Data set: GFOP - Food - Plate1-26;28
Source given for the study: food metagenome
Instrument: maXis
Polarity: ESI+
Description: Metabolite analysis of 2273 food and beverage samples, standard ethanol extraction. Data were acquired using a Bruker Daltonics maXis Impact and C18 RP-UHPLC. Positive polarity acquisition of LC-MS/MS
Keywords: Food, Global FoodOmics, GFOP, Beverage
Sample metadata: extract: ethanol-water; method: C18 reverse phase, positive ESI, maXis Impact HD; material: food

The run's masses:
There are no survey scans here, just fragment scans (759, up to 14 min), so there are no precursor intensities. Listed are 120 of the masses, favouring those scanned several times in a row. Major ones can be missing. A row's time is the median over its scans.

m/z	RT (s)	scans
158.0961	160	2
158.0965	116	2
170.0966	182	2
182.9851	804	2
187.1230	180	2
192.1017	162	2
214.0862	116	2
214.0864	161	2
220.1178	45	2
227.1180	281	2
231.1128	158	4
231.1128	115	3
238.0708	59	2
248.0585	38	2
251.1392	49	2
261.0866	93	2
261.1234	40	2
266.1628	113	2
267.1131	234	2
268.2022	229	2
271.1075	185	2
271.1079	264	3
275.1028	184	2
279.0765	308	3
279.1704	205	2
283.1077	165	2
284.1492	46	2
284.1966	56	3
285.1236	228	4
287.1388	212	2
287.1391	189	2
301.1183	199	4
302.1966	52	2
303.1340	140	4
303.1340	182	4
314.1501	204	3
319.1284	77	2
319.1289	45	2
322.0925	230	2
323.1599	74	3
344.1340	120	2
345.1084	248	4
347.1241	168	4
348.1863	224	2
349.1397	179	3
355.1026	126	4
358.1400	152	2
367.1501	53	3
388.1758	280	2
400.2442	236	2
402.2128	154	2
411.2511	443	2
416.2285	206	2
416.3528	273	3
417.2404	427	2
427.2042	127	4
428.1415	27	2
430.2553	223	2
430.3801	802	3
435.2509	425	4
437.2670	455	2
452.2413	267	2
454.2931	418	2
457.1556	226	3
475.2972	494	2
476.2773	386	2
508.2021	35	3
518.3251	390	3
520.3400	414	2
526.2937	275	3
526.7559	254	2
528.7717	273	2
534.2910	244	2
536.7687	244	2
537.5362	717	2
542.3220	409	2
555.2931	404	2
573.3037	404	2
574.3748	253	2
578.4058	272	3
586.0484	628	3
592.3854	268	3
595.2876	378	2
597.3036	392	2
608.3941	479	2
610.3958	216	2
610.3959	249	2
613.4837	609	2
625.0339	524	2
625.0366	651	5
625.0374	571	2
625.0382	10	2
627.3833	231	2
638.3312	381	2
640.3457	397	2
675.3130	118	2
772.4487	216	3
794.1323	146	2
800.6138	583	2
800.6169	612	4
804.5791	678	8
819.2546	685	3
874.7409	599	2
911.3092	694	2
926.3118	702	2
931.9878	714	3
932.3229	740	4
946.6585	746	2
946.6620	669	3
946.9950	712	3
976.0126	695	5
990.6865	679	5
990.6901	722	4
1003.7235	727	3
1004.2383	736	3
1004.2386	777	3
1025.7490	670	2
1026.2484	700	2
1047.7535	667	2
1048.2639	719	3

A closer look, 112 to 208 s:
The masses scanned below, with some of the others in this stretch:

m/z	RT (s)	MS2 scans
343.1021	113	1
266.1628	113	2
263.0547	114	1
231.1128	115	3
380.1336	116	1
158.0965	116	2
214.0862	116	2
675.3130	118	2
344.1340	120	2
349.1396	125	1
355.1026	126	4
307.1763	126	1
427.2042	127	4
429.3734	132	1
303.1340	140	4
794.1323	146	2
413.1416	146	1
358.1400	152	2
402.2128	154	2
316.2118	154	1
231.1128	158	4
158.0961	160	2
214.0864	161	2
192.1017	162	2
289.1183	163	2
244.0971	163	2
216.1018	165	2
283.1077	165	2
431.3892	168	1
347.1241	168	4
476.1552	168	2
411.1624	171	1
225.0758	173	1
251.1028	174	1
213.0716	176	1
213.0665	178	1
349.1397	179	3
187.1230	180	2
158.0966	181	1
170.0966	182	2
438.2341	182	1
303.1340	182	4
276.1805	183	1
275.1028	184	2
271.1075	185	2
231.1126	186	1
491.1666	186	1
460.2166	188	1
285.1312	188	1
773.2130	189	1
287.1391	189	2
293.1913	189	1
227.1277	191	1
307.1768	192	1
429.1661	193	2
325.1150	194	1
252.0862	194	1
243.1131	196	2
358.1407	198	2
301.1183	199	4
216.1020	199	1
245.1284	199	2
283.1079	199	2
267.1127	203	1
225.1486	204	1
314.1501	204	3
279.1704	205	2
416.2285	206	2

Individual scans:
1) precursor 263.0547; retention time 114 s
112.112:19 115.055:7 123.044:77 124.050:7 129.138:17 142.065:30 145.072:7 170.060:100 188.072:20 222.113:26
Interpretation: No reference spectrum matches. No formula scored well. Fragments with one fitting formula: 142.065 C10H8N+, 123.044 C7H7O2+, 115.055 C9H7+.

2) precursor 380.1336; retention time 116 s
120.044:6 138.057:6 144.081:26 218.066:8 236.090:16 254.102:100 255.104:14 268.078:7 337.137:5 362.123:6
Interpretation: Tentative composition C18H22NO8+. Confidence 0.74.
Assigned peaks:
120.044 C7H6NO+
144.081 C10H10N+
218.066 C8H12NO6+
254.102 C12H16NO5+
362.123 C18H20NO7+

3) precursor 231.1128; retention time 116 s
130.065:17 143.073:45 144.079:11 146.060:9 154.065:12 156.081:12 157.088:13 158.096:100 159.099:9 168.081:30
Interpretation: Putatively Tetrahydroharman-3-carboxylic acid (C13H14N2O2, [M+H]+): C1(C)NC(C(=O)O)Cc2c1[nH]c1ccccc21.
Assigned peaks:
130.065 C9H8N+ indolylmethyl (quinolinium)
143.073 C10H9N+•
146.060 C9H8NO+
154.065 C11H8N+
156.081 C11H10N+
157.088 C11H11N+•
158.096 C11H12N+
168.081 C12H10N+

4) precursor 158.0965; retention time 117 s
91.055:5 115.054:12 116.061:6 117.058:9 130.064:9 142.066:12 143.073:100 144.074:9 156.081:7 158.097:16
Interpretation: The ion is C11H12N+. Possibly formed in the source. Confidence 1.00.
Assigned peaks:
91.055 C7H7+
115.054 C9H7+
130.064 C9H8N+
142.066 C10H8N+
143.073 C10H9N+•
158.097 precursor

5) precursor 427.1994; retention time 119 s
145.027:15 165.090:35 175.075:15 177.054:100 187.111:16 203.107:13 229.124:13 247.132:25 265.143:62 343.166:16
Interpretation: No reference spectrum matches. No formula scored well.

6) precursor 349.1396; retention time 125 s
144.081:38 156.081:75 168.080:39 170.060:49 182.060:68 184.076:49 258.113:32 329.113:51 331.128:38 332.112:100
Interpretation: Level 4: C17H20N2O6 | [M+H]+.
Assigned peaks:
144.081 C10H10N+
156.081 C11H10N+
168.080 C12H10N+
170.060 C11H8NO+
182.060 C12H8NO+
184.076 C12H10NO+
258.113 C15H16NO3+
332.112 C17H18NO6+

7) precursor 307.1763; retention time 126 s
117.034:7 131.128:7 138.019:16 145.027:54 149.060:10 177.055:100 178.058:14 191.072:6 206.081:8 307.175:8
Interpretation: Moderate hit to Feruloyl agmatine, COc1cc(C=CC(=O)NCCCCN=C(N)N)ccc1O; C15H22N4O3 as [M+H]+. The formula is firmer than the structure.
Assigned peaks:
117.034 C8H5O+
149.060 C9H9O2+
177.055 C10H9O3+
307.175 precursor

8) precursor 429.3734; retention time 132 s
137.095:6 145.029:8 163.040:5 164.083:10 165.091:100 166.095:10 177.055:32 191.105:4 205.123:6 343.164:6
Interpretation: The ion is C29H49O2+. Confidence 0.98.
Assigned peaks:
164.083 C10H12O2+•
165.091 C10H13O2+
205.123 C13H17O2+

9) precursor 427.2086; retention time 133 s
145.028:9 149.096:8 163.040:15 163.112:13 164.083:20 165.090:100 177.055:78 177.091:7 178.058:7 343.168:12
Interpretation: Ion C20H31N2O8+, likely [M+H]+ of C20H30N2O8; structure open. A better scan would help confirm this. Confidence 0.87.
Assigned peaks:
145.028 C9H5O2+
149.096 C10H13O+
163.112 C11H15O+
164.083 C10H12O2+•
165.090 C10H13O2+
177.055 C10H9O3+
177.091 C11H13O2+

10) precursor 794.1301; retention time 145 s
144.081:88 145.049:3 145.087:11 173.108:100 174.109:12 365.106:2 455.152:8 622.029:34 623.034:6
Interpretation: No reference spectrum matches. No formula scored well. Fragments with one fitting formula: 173.108 C11H13N2+, 144.081 C10H10N+.

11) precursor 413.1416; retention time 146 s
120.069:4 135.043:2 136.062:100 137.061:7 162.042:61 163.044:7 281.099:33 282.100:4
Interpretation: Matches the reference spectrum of N6-Threonylcarbamoyladenosine. Formula C15H20N6O8, ion [M+H]+, structure CC(O)C(NC(=O)Nc1ncnc2c1ncn2C1OC(CO)C(O)C1O)C(=O)O.
Assigned peaks:
136.062 C5H6N5+ protonated adenine
137.061 C8H9O2+
162.042 C6H4N5O+
281.099 C10H13N6O4+

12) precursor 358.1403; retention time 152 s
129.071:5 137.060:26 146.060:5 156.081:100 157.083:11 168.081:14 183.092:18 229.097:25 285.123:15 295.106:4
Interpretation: Tentative composition C18H20N3O5+. Confidence 0.59.
Assigned peaks:
129.071 C10H9+
137.060 C8H9O2+
146.060 C9H8NO+
156.081 C11H10N+
168.081 C12H10N+
183.092 C12H11N2+
229.097 C13H13N2O2+
285.123 C16H17N2O3+

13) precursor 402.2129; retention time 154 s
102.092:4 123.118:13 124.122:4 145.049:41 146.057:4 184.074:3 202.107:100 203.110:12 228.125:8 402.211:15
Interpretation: Ion C19H32NO8+, likely [M+H]+ of C19H31NO8; structure open. Confidence 0.97.
Assigned peaks:
145.049 C6H9O4+
202.107 C9H16NO4+
402.211 precursor
Structure candidates for C19H31NO8 [M+H]+, most likely first:
0.22 CC1(C)CC(OC(=O)CCC(=O)O)CC(C)(C)N1CCOC(=O)CCC(=O)O (in silico)
0.78 something else

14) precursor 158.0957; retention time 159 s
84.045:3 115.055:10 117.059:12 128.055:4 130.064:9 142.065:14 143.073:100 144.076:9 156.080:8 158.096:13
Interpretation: The ion is C11H12N+. Possibly formed in the source. Confidence 1.00.
Assigned peaks:
115.055 C9H7+
130.064 C9H8N+
142.065 C10H8N+
143.073 C10H9N+•
158.096 precursor

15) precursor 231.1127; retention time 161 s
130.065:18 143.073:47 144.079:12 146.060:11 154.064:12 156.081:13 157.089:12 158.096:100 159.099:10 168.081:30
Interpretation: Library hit: Tetrahydroharman-3-carboxylic acid; C13H14N2O2; [M+H]+; CC1NC(C(=O)O)Cc2c1[nH]c1ccccc21.
Assigned peaks:
130.065 C9H8N+ indolylmethyl (quinolinium)
143.073 C10H9N+•
146.060 C9H8NO+
154.064 C11H8N+
156.081 C11H10N+
157.089 C11H11N+•
158.096 C11H12N+
168.081 C12H10N+

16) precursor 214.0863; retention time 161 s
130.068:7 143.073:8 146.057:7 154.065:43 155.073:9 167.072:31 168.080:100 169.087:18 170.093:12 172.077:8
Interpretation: Comes out with scan 15, and together they fit one molecule, C13H14N2O2, as [M+H]+ there and [M+H-NH3]+ here. The ion is then C13H12NO2+.
Assigned peaks:
154.065 C11H8N+
167.072 C12H9N+•
168.080 C12H10N+

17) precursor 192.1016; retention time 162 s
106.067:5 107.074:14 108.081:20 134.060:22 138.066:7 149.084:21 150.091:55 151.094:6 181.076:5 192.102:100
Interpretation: The ion is C11H14NO2+. Confidence 1.00.
Assigned peaks:
107.074 C7H9N+•
108.081 C7H10N+
134.060 C8H8NO+
149.084 C9H11NO+•
150.091 C9H12NO+
192.102 precursor

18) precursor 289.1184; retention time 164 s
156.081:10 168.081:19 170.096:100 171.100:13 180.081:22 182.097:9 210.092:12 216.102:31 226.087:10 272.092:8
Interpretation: Ion C15H17N2O4+, likely [M+H]+ of C15H16N2O4; structure open. Confidence 0.99.
Assigned peaks:
156.081 C11H10N+
168.081 C12H10N+
170.096 C12H12N+
180.081 C13H10N+
182.097 C13H12N+
210.092 C14H12NO+
216.102 C13H14NO2+
226.087 C14H12NO2+
272.092 C15H14NO4+
Structure candidates for C15H16N2O4 [M+H]+, most likely first:
0.49 O=C(O)CCC1NC(C(=O)O)Cc2c1[nH]c1ccccc21
0.09 O=C(O)CCC1(C(=O)O)NCCc2c1[nH]c1ccccc21
0.42 something else

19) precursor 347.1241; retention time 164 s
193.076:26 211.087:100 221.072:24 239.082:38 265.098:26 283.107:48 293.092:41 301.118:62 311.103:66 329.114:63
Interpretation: Ion C17H19N2O6+, likely [M+H]+ of C17H18N2O6; structure open. Confidence 0.99.
Assigned peaks:
193.076 C13H9N2+
211.087 C13H11N2O+
221.072 C14H9N2O+
239.082 C14H11N2O2+
265.098 C16H13N2O2+
283.107 C16H15N2O3+
293.092 C17H13N2O3+
301.118 C16H17N2O4+
311.103 C17H15N2O4+
329.114 C17H17N2O5+
Structure candidates for C17H18N2O6 [M+H]+, most likely first:
0.14 O=C(O)c1cc2c([nH]c3ccccc32)c(C(O)CC(O)C(O)CO)n1 (in silico)
0.86 something else

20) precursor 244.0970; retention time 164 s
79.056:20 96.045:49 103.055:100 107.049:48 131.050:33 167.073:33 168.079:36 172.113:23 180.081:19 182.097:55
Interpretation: Ion C14H14NO3+, likely [M+H]+ of C14H13NO3; structure open. Confidence 0.75.
Assigned peaks:
96.045 C5H6NO+
103.055 C8H7+
107.049 C7H7O+
131.050 C9H7O+
167.073 C12H9N+•
172.113 C12H14N+
180.081 C13H10N+
182.097 C13H12N+
Structure candidates, most likely first:
0.15 3-phenyl-2-pyridin-2-yloxypropanoic acid, O=C(O)C(Cc1ccccc1)Oc1ccccn1 as [M+H]+
0.06 2-(2-formylpyrrol-1-yl)-3-phenylpropanoic acid, O=Cc1cccn1C(Cc1ccccc1)C(=O)O as [M+H]+
0.04 2-(3-hydroxypyridin-1-ium-1-yl)-3-phenylpropanoate, O=C(O)C(Cc1ccccc1)[n+]1cccc(O)c1 as [M]+
0.04 3-(4-oxo-1-pyridinyl)-2-phenylpropanoic acid, O=C(O)C(Cn1ccc(=O)cc1)c1ccccc1 as [M+H]+
0.71 something else

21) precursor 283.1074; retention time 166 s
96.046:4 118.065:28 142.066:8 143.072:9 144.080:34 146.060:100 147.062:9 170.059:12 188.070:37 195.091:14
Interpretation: The ion is C16H15N2O3+. Confidence 0.94.
Assigned peaks:
118.065 C8H8N+
146.060 C9H8NO+
188.070 C11H10NO2+
195.091 C13H11N2+
Structure candidates for C16H15N2O3 [M]+, most likely first:
0.23 O=C(O)C(Cc1c[nH]c2ccccc12)[n+]1cccc(O)c1 (in silico)
0.77 something else

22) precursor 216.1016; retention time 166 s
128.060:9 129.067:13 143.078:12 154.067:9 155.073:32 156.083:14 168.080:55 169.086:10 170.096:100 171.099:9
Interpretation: Tentative composition C13H14NO2+. Possibly formed in the source. Confidence 0.86.
Assigned peaks:
155.073 C11H9N+•
168.080 C12H10N+
170.096 C12H12N+

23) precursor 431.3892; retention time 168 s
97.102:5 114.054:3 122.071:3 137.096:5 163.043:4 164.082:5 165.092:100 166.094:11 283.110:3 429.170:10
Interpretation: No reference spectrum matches. Ranked ion formulas (unconfirmed): C29H51O2+, score 0.75. The first would be C29H50O2 as [M+H]+. If C29H51O2+: assigned product ions: 165.092 C10H13O2+, 137.096 C9H13O+, 97.102 C7H13+.

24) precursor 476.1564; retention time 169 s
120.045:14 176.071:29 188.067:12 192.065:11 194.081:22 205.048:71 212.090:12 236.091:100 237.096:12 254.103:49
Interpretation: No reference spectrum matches. No formula scored well.

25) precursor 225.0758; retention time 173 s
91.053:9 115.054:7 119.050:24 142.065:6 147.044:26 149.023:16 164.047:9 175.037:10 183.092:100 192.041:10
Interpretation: The ion is C11H13O5+. Much of the strong signal is not assigned to this ion.

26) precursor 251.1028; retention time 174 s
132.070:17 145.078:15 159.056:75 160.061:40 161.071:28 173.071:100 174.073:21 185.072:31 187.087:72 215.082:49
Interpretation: Ion C12H15N2O4+, likely [M+H]+ of C12H14N2O4; structure open. Confidence 0.99.
Assigned peaks:
159.056 C9H7N2O+
160.061 C6H10NO4+
161.071 C9H9N2O+
173.071 C10H9N2O+
185.072 C11H9N2O+
187.087 C11H11N2O+
215.082 C12H11N2O2+
Structure candidates for C12H14N2O4 [M+H]+, most likely first:
0.18 2-(furan-2-yl)-5-(2S,3S,4-trihydroxybutyl)pyrazine, OCC(O)C(O)Cc1cnc(-c2ccco2)cn1
0.12 2-(furan-2-yl)-6-(2S,3S,4-trihydroxybutyl)pyrazine, OCC(O)C(O)Cc1cncc(-c2ccco2)n1
0.05 OCC(O)C(O)C(O)c1cnc2ccccc2n1
0.65 something else

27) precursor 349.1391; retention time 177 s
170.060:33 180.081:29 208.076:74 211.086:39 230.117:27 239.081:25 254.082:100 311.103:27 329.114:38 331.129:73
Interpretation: Ion C17H21N2O6+, likely [M+H]+ of C17H20N2O6; structure open. Confidence 0.73.
Assigned peaks:
170.060 C11H8NO+
180.081 C13H10N+
208.076 C14H10NO+
211.086 C13H11N2O+
230.117 C14H16NO2+
239.081 C14H11N2O2+
254.082 C15H12NO3+
331.129 C17H19N2O5+

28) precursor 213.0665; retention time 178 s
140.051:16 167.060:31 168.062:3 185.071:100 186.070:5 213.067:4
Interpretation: Ion C12H9N2O2+, likely [M+H]+ of C12H8N2O2; structure open. Confidence 1.00.
Assigned peaks:
167.060 C11H7N2+
185.071 C11H9N2O+
213.067 precursor
Structure candidates for C12H8N2O2 [M+H]+, most likely first:
0.24 9H-pyrido[3,4-b]indole-3-carboxylic acid, O=C(O)c1cc2c(cn1)[nH]c1ccccc12
0.05 1,6-Phenazinediol, O=c1cccc2[nH]c3c(O)cccc3nc1-2
0.71 something else

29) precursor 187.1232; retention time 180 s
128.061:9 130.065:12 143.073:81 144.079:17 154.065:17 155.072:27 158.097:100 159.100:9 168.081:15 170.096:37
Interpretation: [M+H]+ of C12H14N2; best candidate, uncertain: Tetrahydroharman, CC1NCCc2c1[nH]c1ccccc21. Confidence 0.63.
Assigned peaks:
130.065 C9H8N+
143.073 C10H9N+•
155.072 C11H9N+•
158.097 C11H12N+
170.096 C12H12N+
Structure candidates for C12H14N2 [M+H]+, most likely first:
0.63 Tetrahydroharman, CC1NCCc2c1[nH]c1ccccc21
0.06 1-methyl-2,3,4,5-tetrahydro-1H-pyrido[4,3-b]indole, CC1NCCc2[nH]c3ccccc3c21
0.31 something else

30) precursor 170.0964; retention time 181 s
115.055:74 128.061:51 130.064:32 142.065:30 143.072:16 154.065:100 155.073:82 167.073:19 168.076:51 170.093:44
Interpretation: Comes out with scan 29, and the two masses fit one molecule, C12H14N2, as [M+H]+ there and [M+H-NH3]+ here. That would make the ion C12H12N+.
Assigned peaks:
115.055 C9H7+
128.061 C10H8+•
130.064 C9H8N+
142.065 C10H8N+
143.072 C10H9N+•
154.065 C11H8N+
155.073 C11H9N+•

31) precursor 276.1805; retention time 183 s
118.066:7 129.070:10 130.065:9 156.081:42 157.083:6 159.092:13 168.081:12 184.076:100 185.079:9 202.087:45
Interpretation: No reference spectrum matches. No formula scored well. Fragments with one fitting formula: 159.092 C10H11N2+.

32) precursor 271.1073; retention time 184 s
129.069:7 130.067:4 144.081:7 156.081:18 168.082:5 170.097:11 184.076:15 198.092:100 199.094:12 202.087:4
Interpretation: The ion is C15H15N2O3+. Confidence 0.91.
Assigned peaks:
129.069 C10H9+
144.081 C10H10N+
156.081 C11H10N+
170.097 C12H12N+
184.076 C12H10NO+
198.092 C13H12NO+
202.087 C12H12NO2+
Structure candidates, most likely first:
0.11 Cuscutamine, O=C(O)C1Cc2c([nH]c3ccccc23)C2CCC(=O)N12 as [M+H]+
0.03 O=C(O)CCC1NC(C(=O)O)Cc2c1[nH]c1ccccc21 as [M+H-H2O]+
0.86 something else

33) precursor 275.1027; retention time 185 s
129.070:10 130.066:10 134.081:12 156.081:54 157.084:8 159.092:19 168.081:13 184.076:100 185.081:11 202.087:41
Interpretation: Ion C14H15N2O4+; neutral C14H14N2O4, RDBE 9; structure open.
Assigned peaks:
129.070 C10H9+
130.066 C9H8N+
156.081 C11H10N+
159.092 C10H11N2+
168.081 C12H10N+
184.076 C12H10NO+
202.087 C12H12NO2+

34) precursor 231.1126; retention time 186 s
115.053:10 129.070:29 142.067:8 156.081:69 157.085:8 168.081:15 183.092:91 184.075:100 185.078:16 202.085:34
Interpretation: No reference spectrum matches. Ranked ion formulas (unconfirmed): C13H15N2O2+, score 0.88. The first would be C13H14N2O2 as [M+H]+. If C13H15N2O2+: fragment formulas: 202.085 C12H12NO2+, 184.075 C12H10NO+, 183.092 C12H11N2+, 168.081 C12H10N+, 156.081 C11H10N+, 129.070 C10H9+. Neutral losses: C2H5NO2 to 156.081.

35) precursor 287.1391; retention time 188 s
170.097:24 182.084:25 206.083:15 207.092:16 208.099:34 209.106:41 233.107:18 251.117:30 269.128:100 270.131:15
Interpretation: Ion C16H19N2O3+, likely [M+H]+ of C16H18N2O3; structure open. Confidence 0.99.
Assigned peaks:
170.097 C12H12N+
182.084 C12H10N2+•
206.083 C14H10N2+•
207.092 C14H11N2+
208.099 C14H12N2+•
233.107 C16H13N2+
251.117 C16H15N2O+
269.128 C16H17N2O2+
Structure candidates for C16H18N2O3 [M+H]+, most likely first:
0.07 5-(9H-pyrido[3,4-b]indol-1-yl)pentane-1,2,5-triol, OCC(O)CCC(O)c1nccc2c1[nH]c1ccccc12 (in silico)
0.05 CC(C(O)CO)C(O)c1nccc2c1[nH]c1ccccc12 (in silico)
0.03 OCC(O)C(O)CCc1nccc2c1[nH]c1ccccc12 (in silico)
0.85 something else

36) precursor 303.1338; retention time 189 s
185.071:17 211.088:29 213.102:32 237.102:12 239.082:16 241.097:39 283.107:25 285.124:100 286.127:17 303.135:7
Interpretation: Ion C16H19N2O4+, likely [M+H]+ of C16H18N2O4; structure open. Confidence 0.89.
Assigned peaks:
185.071 C11H9N2O+
213.102 C13H13N2O+
237.102 C15H13N2O+
239.082 C14H11N2O2+
241.097 C14H13N2O2+
285.124 C16H17N2O3+
303.135 precursor

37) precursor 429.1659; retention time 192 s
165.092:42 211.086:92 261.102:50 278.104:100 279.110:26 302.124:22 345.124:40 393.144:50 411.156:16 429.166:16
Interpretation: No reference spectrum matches. No formula scored well. Neutral losses: H2O to 411.156, 2 H2O to 393.144. Fragments with one fitting formula: 165.092 C10H13O2+.

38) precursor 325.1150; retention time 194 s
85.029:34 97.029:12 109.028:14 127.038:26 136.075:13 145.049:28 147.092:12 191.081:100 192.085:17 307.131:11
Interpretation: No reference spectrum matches. No formula scored well. Fragments with one fitting formula: 147.092 C9H11N2+, 97.029 C5H5O2+.

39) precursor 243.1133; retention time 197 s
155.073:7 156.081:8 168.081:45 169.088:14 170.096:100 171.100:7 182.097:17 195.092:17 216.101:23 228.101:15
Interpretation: The ion is C14H15N2O2+. Confidence 0.99.
Assigned peaks:
156.081 C11H10N+
168.081 C12H10N+
169.088 C12H11N+•
170.096 C12H12N+
182.097 C13H12N+
195.092 C13H11N2+
216.101 C13H14NO2+

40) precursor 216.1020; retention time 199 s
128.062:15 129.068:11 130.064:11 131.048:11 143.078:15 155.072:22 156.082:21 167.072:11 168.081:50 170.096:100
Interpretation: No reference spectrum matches. No formula scored well. Neutral losses: CH2O2 to 170.096, C2H4O2 to 156.082.

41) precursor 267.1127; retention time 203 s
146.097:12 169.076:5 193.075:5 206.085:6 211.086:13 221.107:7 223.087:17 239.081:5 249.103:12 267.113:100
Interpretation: Tentative composition C16H15N2O2+. A better scan would help confirm this. Confidence 0.79.
Assigned peaks:
146.097 C10H12N+
169.076 C11H9N2+
206.085 C14H10N2+•
211.086 C13H11N2O+
221.107 C15H13N2+
223.087 C14H11N2O+
249.103 C16H13N2O+
267.113 precursor
Structure candidates for C16H14N2O2 [M+H]+, most likely first:
0.12 Cc1ccc(Nc2nc3ccc(C)cc3c(=O)o2)cc1
0.88 something else

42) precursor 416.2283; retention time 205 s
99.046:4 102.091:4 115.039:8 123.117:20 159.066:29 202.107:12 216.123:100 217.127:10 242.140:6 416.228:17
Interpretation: Ion C20H34NO8+, likely [M+H]+ of C20H33NO8; structure open. Confidence 0.96.
Assigned peaks:
102.091 C5H12NO+
115.039 C5H7O3+
123.117 C9H15+
159.066 C7H11O4+
202.107 C9H16NO4+
216.123 C10H18NO4+
416.228 precursor
Structure candidates for C20H33NO8 [M+H]+, most likely first:
0.17 COC(=O)CCC(=O)OCCN1C(C)(C)CC(OC(=O)CCC(=O)O)CC1(C)C (in silico)
0.83 something else

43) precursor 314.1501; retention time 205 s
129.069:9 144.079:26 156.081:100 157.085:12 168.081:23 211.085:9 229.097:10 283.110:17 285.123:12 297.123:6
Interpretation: Ion C17H20N3O3+, likely [M+H]+ of C17H19N3O3; structure open. Confidence 0.89.
Assigned peaks:
129.069 C10H9+
156.081 C11H10N+
168.081 C12H10N+
229.097 C13H13N2O2+
285.123 C16H17N2O3+
297.123 C17H17N2O3+
Structure candidates for C17H19N3O3 [M+H]+, most likely first:
0.20 CC1c2[nH]c3ccccc3c2CC2C(=O)N(CCO)CC(=O)N21
0.80 something else

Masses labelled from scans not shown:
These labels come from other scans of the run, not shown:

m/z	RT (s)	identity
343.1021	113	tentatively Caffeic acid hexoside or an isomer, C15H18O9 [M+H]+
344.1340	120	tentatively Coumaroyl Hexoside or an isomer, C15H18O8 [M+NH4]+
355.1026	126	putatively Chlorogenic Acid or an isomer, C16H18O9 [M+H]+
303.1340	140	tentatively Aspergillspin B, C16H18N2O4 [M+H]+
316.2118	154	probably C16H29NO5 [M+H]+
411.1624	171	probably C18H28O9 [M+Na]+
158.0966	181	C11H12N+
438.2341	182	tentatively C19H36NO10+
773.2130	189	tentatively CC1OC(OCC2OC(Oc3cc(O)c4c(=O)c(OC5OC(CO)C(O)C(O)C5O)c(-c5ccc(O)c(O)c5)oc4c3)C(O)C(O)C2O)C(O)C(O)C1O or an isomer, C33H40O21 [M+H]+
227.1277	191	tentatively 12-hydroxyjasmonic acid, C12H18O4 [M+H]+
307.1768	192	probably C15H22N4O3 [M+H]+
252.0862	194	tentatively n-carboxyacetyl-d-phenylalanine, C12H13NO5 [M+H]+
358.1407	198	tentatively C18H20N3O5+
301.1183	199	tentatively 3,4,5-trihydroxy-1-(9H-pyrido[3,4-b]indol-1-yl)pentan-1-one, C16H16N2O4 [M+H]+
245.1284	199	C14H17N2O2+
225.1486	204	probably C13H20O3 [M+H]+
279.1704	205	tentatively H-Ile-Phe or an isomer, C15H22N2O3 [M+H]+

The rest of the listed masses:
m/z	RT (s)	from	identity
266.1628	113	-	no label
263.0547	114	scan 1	no label
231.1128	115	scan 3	putatively Tetrahydroharman-3-carboxylic acid, C13H14N2O2 [M+H]+
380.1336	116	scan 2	tentatively C18H22NO8+
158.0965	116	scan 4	C11H12N+
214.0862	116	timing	probably [M+H-NH3]+ of the molecule that gives 231.1128 (putatively Tetrahydroharman-3-carboxylic acid)
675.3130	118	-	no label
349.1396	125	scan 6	probably C17H20N2O6 [M+H]+
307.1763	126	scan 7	tentatively Feruloyl agmatine or an isomer, C15H22N4O3 [M+H]+
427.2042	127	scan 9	probably C20H30N2O8 [M+H]+
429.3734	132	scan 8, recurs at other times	C29H49O2+ (perhaps background, or a peak's tail)
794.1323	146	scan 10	no label
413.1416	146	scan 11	putatively N6-Threonylcarbamoyladenosine, C15H20N6O8 [M+H]+
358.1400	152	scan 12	tentatively C18H20N3O5+
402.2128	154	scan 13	probably C19H31NO8 [M+H]+
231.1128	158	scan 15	putatively Tetrahydroharman-3-carboxylic acid, C13H14N2O2 [M+H]+
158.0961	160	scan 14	C11H12N+
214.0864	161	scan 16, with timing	probably [M+H-NH3]+ of the molecule that gives 231.1128 (putatively Tetrahydroharman-3-carboxylic acid)
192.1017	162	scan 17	C11H14NO2+
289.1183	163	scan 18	probably C15H16N2O4 [M+H]+
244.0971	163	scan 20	probably C14H13NO3 [M+H]+
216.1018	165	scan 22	tentatively C13H14NO2+
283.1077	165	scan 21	C16H15N2O3+
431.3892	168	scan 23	no label
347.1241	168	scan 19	probably C17H18N2O6 [M+H]+
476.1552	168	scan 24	no label
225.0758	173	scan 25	probably C11H13O5+ (the spectrum may be mixed)
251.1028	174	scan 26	probably C12H14N2O4 [M+H]+
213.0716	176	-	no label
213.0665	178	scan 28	probably C12H8N2O2 [M+H]+
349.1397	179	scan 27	probably C17H20N2O6 [M+H]+
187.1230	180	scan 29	tentatively Tetrahydroharman, C12H14N2 [M+H]+
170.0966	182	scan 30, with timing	probably [M+H-NH3]+ of the molecule that gives 187.1230 (tentatively Tetrahydroharman)
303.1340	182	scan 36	probably C16H18N2O4 [M+H]+
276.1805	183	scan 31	no label
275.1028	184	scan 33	C14H15N2O4+
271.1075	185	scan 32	C15H15N2O3+
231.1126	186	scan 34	no label
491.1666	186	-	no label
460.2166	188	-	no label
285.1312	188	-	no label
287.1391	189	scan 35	probably C16H18N2O3 [M+H]+
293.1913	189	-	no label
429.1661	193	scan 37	no label
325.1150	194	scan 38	no label
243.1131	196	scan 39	C14H15N2O2+
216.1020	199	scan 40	no label
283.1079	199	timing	probably [M+H-H2O]+ of the molecule that gives 301.1183 (C16H16N2O4)
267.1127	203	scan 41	tentatively C16H15N2O2+
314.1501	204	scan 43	probably C17H19N3O3 [M+H]+
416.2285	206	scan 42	probably C20H33NO8 [M+H]+

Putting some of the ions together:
- At 115 s, 2 masses probably come from one molecule, putatively Tetrahydroharman-3-carboxylic acid (C13H14N2O2): 231.1128 [M+H]+ and 214.0862 [M+H-NH3]+.
- At 158 s, 2 masses probably come from one molecule, putatively Tetrahydroharman-3-carboxylic acid (C13H14N2O2): 231.1128 [M+H]+ and 214.0864 [M+H-NH3]+.
- At 180 s, 2 masses probably come from one molecule, tentatively Tetrahydroharman (C12H14N2): 187.1230 [M+H]+ and 170.0966 [M+H-NH3]+.
- At 199 s, 2 masses probably come from one molecule, tentatively 3,4,5-trihydroxy-1-(9H-pyrido[3,4-b]indol-1-yl)pentan-1-one (C16H16N2O4): 301.1183 [M+H]+ and 283.1079 [M+H-H2O]+.